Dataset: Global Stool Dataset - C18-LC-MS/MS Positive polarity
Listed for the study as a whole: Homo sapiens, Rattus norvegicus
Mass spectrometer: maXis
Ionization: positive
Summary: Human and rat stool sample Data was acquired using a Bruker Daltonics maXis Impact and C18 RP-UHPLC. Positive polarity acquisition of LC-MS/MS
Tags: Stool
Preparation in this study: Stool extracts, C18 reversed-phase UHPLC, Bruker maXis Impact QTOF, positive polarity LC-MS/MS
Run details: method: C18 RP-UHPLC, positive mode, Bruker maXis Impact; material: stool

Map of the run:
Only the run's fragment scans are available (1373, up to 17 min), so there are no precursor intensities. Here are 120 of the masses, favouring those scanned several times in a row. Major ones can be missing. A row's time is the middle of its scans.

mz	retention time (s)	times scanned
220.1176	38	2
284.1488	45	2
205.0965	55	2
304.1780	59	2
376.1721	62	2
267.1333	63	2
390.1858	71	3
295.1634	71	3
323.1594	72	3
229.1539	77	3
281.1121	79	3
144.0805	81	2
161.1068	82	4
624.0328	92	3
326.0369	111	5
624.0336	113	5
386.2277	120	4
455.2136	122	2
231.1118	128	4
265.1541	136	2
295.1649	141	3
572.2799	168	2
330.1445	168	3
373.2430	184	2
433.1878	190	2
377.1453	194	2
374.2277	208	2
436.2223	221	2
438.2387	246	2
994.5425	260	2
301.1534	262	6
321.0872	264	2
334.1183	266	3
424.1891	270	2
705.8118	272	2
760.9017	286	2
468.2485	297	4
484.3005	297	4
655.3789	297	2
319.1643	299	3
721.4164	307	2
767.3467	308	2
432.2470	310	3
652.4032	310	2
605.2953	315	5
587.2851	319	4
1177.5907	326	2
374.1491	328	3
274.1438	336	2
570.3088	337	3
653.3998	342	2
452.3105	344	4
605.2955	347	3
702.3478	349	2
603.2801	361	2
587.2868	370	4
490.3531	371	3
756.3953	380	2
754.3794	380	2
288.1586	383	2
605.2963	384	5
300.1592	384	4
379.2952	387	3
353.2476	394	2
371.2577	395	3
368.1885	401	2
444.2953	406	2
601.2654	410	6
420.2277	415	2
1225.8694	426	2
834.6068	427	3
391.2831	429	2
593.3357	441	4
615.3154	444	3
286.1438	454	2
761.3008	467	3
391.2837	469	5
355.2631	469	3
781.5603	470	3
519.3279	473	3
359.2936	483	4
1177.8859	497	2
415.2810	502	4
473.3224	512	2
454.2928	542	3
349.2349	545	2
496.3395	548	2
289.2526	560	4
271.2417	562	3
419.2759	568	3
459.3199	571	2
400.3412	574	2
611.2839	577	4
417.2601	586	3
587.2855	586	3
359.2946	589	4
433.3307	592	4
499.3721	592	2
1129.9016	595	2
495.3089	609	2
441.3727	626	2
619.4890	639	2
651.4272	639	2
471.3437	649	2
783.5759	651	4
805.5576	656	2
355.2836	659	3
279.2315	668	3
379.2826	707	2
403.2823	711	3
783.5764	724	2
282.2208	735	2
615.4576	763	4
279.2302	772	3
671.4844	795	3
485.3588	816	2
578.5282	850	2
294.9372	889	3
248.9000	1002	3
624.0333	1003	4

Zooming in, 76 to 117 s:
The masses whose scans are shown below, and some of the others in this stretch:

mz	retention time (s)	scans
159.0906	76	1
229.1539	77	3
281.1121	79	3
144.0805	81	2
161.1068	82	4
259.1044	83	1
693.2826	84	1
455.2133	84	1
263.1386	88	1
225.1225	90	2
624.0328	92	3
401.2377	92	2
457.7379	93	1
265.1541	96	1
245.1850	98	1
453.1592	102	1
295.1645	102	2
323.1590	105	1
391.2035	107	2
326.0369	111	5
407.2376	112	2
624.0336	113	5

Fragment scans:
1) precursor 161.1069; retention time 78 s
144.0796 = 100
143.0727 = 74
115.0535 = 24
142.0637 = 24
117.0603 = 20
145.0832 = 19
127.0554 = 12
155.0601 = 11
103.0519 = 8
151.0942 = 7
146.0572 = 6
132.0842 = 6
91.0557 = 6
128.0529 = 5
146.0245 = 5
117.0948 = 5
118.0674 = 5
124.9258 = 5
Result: [M+H]+ of C10H12N2, probably Tryptamine, NCCc1c[nH]c2ccccc12. Confidence 0.79.
Annotated peaks:
115.0535 C9H7+ (CH6N2 lost)
143.0727 C10H9N+•
144.0796 C10H10N+ (NH3 lost)
Candidates for C10H12N2 [M+H]+, with the chance of each:
0.79 Tryptamine, NCCc1c[nH]c2ccccc12
0.21 none of these

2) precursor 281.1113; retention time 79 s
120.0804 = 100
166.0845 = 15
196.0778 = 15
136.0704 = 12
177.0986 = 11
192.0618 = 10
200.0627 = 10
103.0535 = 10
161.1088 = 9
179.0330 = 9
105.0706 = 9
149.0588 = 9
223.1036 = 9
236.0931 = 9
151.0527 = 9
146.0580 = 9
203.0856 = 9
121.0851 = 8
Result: Likely formula C13H16N2O5 ([M+H]+, ion C13H17N2O5+). A better scan would help confirm this. Confidence 0.78.
Annotated peaks:
103.0535 C8H7+
120.0804 C8H10N+
149.0588 C9H9O2+
179.0330 C9H7O4+

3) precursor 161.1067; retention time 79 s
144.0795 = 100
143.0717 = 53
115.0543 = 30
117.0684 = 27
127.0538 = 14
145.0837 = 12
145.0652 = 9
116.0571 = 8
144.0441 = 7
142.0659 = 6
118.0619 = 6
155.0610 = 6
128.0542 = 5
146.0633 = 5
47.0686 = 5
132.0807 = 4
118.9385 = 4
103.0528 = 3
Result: [M+H]+ of C10H12N2, probably Tryptamine, NCCc1c[nH]c2ccccc12. Confidence 0.81.
Annotated peaks:
115.0543 C9H7+ (CH6N2 lost)
132.0807 C9H10N+ (CH3N lost)
143.0717 C10H9N+•
144.0795 C10H10N+ (NH3 lost)
Candidates for C10H12N2 [M+H]+, with the chance of each:
0.81 Tryptamine, NCCc1c[nH]c2ccccc12
0.19 none of these

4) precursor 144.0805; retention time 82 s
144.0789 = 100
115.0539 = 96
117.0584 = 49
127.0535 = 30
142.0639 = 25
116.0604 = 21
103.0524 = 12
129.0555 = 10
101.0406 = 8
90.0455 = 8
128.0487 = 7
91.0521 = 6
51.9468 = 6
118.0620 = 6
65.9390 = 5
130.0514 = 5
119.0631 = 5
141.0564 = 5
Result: Elutes with scan 1, and together they fit one molecule, C10H12N2, as [M+H]+ there and [M+H-NH3]+ here. The ion is then C10H10N+.
Annotated peaks:
115.0539 C9H7+ (CH3N lost)
127.0535 C10H7+ (NH3 lost)
128.0487 C9H6N+ (CH4 lost)
144.0789 C10H10N+ (precursor)

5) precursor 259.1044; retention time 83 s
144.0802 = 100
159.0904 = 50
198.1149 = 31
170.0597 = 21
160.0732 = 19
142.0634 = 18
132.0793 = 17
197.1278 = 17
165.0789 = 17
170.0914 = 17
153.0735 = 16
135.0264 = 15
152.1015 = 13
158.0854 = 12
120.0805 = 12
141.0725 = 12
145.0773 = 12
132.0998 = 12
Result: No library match. No formula scored well. Fragments with one fitting formula: 170.0914 C7H12N3O2+, 159.0904 C10H11N2+, 144.0802 C10H10N+, 120.0805 C8H10N+.

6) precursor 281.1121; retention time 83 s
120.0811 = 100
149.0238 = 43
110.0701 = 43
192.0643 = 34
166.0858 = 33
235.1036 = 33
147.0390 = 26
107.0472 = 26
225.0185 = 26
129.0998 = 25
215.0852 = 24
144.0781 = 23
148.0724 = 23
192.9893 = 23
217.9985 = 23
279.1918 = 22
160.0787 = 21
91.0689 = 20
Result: Tentative composition C13H17N2O5+. A better scan would help confirm this. Some main peaks are unassigned, so the spectrum may be mixed.

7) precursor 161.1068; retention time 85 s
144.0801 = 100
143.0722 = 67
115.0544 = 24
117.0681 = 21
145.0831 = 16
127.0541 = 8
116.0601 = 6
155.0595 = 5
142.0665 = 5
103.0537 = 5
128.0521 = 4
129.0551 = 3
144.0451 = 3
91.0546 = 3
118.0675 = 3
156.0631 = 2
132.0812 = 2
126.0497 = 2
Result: [M+H]+ of C10H12N2, probably Tryptamine, NCCc1c[nH]c2ccccc12. Confidence 0.83.
Annotated peaks:
103.0537 C8H7+ (C2H6N2 lost)
115.0544 C9H7+ (CH6N2 lost)
143.0722 C10H9N+•
144.0801 C10H10N+ (NH3 lost)
Candidates for C10H12N2 [M+H]+, with the chance of each:
0.83 Tryptamine, NCCc1c[nH]c2ccccc12
0.17 none of these

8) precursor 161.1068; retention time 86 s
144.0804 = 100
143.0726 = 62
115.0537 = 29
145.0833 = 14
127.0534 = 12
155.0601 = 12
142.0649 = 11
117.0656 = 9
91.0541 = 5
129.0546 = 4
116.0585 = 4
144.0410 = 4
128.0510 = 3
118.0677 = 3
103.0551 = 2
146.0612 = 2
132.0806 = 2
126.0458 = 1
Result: [M+H]+ of C10H12N2, probably Tryptamine, NCCc1c[nH]c2ccccc12. Confidence 0.83.
Annotated peaks:
91.0541 C7H7+ (C3H6N2 lost)
115.0537 C9H7+ (CH6N2 lost)
143.0726 C10H9N+•
144.0804 C10H10N+ (NH3 lost)
Candidates for C10H12N2 [M+H]+, with the chance of each:
0.83 Tryptamine, NCCc1c[nH]c2ccccc12
0.17 none of these

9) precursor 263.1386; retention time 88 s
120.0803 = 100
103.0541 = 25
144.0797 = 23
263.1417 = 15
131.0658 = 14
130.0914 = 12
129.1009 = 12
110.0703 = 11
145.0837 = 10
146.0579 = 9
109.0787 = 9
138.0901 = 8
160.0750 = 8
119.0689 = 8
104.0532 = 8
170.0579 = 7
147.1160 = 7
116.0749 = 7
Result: Likely formula C14H18N2O3 ([M+H]+, ion C14H19N2O3+). Confidence 0.78.
Annotated peaks:
103.0541 C8H7+
119.0689 C5H11O3+
120.0803 C8H10N+
129.1009 C6H13N2O+
138.0901 C8H12NO+
144.0797 C10H10N+
147.1160 C11H15+
160.0750 C10H10NO+

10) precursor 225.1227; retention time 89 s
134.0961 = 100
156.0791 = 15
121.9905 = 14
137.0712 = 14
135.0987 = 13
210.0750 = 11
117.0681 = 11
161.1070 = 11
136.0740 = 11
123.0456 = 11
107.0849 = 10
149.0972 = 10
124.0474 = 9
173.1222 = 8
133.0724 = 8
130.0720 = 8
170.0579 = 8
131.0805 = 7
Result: Tentative composition C11H17N2O3+. Confidence 0.80.
Annotated peaks:
107.0849 C8H11+
131.0805 C5H11N2O2+ (C6H6O lost)
134.0961 C9H12N+ (C2H5NO3 lost)
137.0712 C7H9N2O+ (C4H8O2 lost)
161.1070 C10H13N2+ (CH2O2 + H2O lost)

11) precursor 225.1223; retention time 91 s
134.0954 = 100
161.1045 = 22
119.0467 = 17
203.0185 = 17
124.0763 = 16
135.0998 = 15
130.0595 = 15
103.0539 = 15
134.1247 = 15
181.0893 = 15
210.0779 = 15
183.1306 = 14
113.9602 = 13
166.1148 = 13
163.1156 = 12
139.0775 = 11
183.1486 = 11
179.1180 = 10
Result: Tentative composition C11H17N2O3+. A better scan would help confirm this. Some main peaks are unassigned, so the spectrum may be mixed.

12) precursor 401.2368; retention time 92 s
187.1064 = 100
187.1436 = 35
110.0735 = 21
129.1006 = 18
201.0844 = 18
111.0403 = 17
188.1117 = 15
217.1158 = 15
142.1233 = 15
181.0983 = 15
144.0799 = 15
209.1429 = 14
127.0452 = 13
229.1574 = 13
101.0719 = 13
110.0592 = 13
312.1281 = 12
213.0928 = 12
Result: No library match. No formula scored well. Fragments with one fitting formula: 144.0799 C10H10N+.

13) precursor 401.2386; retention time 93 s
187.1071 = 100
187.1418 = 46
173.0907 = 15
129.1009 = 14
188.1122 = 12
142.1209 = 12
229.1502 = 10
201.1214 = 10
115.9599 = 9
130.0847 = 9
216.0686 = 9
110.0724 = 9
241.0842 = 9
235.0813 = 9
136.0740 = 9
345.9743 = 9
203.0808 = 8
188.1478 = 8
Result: Tentative composition C18H33N4O6+. Confidence 0.54.
Annotated peaks:
129.1009 C6H13N2O+
173.0907 C7H13N2O3+
187.1071 C8H15N2O3+
203.0808 C11H11N2O2+

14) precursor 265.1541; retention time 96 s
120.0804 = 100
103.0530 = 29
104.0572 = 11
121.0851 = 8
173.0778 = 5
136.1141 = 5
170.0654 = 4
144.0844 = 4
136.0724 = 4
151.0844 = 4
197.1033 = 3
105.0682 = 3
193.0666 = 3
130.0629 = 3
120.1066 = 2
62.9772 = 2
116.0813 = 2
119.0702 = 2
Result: [M+H]+ of C14H20N2O3; a weak lead is Phenylalanylvaline, CC(C)C(NC(=O)C(N)Cc1ccccc1)C(=O)O or something close to it. Confidence 0.62.
Annotated peaks:
103.0530 C8H7+
120.0804 C8H10N+

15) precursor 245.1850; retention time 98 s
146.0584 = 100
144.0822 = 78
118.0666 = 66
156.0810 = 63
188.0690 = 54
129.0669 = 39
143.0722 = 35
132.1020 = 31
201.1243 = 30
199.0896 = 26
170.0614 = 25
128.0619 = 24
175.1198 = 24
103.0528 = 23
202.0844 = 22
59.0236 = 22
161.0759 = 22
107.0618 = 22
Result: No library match. No formula scored well. Fragments with one fitting formula: 132.1020 C6H14NO2+.

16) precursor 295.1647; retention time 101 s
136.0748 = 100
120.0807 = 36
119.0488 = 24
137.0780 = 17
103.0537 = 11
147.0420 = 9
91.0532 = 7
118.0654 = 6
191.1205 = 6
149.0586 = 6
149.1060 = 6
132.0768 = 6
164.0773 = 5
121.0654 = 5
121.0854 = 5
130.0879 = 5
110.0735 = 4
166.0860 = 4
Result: Likely formula C15H22N2O4 ([M+H]+, ion C15H23N2O4+). Confidence 0.91.
Annotated peaks:
91.0532 C7H7+
103.0537 C8H7+
118.0654 C8H8N+
119.0488 C8H7O+
120.0807 C8H10N+
136.0748 C8H10NO+
149.0586 C9H9O2+
149.1060 C9H13N2+
166.0860 C9H12NO2+
Candidates for C15H22N2O4 [M+H]+, with the chance of each:
0.06 2-(6-aminohexanoylamino)-3-(4-hydroxyphenyl)propanoic acid, NCCCCCC(=O)NC(Cc1ccc(O)cc1)C(=O)O
0.04 H-Tyr-Leu-OH, CC(C)CC(NC(=O)C(N)Cc1ccc(O)cc1)C(=O)O
0.03 H-Tyr-Ile-OH, CCC(C)C(NC(=O)C(N)Cc1ccc(O)cc1)C(=O)O
0.03 H-Leu-Tyr-OH, CC(C)CC(N)C(=O)NC(Cc1ccc(O)cc1)C(=O)O
0.84 none of these

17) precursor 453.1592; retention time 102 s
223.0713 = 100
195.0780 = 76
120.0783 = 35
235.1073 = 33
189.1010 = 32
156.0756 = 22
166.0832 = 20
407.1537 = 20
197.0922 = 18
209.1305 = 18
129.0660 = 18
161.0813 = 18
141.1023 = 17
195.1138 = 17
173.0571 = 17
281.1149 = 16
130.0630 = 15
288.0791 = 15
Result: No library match. No formula scored well. Neutral losses: CH2O2 to 407.1537. Fragments with one fitting formula: 156.0756 C6H10N3O2+, 141.1023 C7H13N2O+.

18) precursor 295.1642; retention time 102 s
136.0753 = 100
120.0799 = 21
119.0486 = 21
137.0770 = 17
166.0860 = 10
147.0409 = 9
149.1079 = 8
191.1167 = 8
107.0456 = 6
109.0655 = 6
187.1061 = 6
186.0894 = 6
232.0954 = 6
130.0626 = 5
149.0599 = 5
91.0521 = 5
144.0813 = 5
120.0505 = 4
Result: Likely formula C15H22N2O4 ([M+H]+, ion C15H23N2O4+). Confidence 0.95.
Annotated peaks:
107.0456 C2H7N2O3+
119.0486 C8H7O+
120.0799 C8H10N+
136.0753 C8H10NO+
149.0599 C9H9O2+
166.0860 C9H12NO2+
187.1061 C8H15N2O3+
191.1167 C11H15N2O+
232.0954 C13H14NO3+

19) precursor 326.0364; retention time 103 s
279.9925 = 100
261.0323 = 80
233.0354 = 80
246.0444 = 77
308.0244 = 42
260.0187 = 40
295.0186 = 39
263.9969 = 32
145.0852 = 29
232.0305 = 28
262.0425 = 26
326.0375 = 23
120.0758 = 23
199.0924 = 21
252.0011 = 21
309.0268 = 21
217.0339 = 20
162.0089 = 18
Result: Tentative composition C11H12N5O3S2+.

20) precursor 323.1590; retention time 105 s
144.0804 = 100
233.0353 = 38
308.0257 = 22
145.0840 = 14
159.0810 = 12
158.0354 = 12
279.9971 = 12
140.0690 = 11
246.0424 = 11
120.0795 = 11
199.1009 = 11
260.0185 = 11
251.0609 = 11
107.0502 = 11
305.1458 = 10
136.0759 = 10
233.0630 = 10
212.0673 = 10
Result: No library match. No formula scored well. Neutral losses: C8H13NO5 to 120.0795. Fragments with one fitting formula: 144.0804 C10H10N+, 136.0759 C8H10NO+.

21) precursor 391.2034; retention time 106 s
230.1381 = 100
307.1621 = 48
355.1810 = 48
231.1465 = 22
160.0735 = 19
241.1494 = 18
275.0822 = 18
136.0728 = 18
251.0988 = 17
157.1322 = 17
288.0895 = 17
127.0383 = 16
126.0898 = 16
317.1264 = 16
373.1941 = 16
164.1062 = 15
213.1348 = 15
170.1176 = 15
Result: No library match. No formula scored well. Neutral losses: 2 H2O to 355.1810. Fragments with one fitting formula: 170.1176 C9H16NO2+.

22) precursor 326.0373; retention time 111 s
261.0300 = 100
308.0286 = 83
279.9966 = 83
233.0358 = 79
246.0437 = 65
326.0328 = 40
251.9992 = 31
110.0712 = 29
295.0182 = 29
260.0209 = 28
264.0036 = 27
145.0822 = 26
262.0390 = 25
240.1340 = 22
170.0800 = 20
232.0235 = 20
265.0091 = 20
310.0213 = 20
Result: [M+H]+ of C11H11N5O3S2, probably Urothion, CSc1c(C(O)CO)sc2nc3nc(N)[nH]c(=O)c3nc12.

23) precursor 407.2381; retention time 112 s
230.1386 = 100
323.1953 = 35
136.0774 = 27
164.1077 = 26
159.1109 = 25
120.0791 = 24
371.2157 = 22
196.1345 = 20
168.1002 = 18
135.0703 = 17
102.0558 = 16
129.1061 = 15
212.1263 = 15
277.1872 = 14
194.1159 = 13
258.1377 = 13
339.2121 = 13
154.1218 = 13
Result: Tentative composition C18H35N2O8+. A better scan would help confirm this.

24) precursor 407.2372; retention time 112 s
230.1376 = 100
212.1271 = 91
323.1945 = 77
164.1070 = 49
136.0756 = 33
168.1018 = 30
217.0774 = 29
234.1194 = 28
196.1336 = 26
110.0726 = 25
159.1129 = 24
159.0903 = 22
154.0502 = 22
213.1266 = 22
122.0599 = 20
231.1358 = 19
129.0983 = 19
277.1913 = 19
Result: Tentative composition C18H35N2O8+. A better scan would help confirm this. Confidence 0.66.
Annotated peaks:
122.0599 C7H8NO+
136.0756 C8H10NO+
154.0502 C7H8NO3+
159.0903 C10H11N2+
159.1129 C7H15N2O2+
164.1070 C10H14NO+
168.1018 C9H14NO2+
196.1336 C11H18NO2+
212.1271 C11H18NO3+
213.1266 C15H17O+
230.1376 C11H20NO4+
277.1913 C16H25N2O2+
323.1945 C17H27N2O4+

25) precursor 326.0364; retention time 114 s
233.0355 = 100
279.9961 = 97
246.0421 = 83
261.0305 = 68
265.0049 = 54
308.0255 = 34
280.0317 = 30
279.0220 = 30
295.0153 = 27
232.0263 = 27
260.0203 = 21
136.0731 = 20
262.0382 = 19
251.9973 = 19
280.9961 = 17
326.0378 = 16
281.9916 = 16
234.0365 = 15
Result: [M+H]+ of C11H11N5O3S2, probably Urothion, CSc1c(C(O)CO)sc2nc3nc(N)[nH]c(=O)c3nc12.

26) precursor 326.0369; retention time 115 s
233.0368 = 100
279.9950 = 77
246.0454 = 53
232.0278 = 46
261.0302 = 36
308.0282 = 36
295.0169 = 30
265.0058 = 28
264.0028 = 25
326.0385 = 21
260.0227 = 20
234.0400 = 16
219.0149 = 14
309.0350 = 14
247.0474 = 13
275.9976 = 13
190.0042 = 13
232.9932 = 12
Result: [M+H]+ of C11H11N5O3S2, probably Urothion, CSc1c(C(O)CO)sc2nc3nc(N)[nH]c(=O)c3nc12. Confidence 0.76.
Annotated peaks:
232.0278 C9H6N5OS+ (C2H6O2S lost)
232.9932 C9H5N4S2+ (C2H7NO3 lost)
260.0227 C10H6N5O2S+
261.0302 C10H7N5O2S+•
279.9950 C9H6N5O2S2+ (C2H6O lost)
295.0169 C10H9N5O2S2+•
309.0350 C11H11N5O2S2+•
326.0385 C11H12N5O3S2+ (precursor)
Candidates for C11H11N5O3S2 [M+H]+, with the chance of each:
0.76 Urothion, CSc1c(C(O)CO)sc2nc3nc(N)[nH]c(=O)c3nc12
0.24 none of these

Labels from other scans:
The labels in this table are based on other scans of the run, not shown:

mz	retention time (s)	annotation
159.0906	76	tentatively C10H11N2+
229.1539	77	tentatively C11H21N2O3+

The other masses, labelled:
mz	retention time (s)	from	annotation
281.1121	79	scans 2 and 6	probably C13H16N2O5 [M+H]+
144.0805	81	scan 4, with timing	probably [M+H-NH3]+ of the molecule that gives 161.1068 (likely Tryptamine)
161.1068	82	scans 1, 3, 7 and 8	likely Tryptamine, C10H12N2 [M+H]+
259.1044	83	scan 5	no label
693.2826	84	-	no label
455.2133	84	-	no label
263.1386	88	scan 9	probably C14H18N2O3 [M+H]+
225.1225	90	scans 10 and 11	tentatively C11H17N2O3+
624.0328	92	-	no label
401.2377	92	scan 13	tentatively C18H33N4O6+
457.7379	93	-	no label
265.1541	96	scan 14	tentatively Phenylalanylvaline or an isomer, C14H20N2O3 [M+H]+
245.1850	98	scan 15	no label
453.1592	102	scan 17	no label
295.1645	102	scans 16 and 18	probably C15H22N2O4 [M+H]+
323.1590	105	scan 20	no label
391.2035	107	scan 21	no label
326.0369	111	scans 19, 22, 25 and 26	likely Urothion, C11H11N5O3S2 [M+H]+
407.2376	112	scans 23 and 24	tentatively C18H35N2O8+
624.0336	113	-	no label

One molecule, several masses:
- At 82 s, 2 masses probably come from one molecule, likely Tryptamine (C10H12N2): 161.1068 [M+H]+ and 144.0805 [M+H-NH3]+.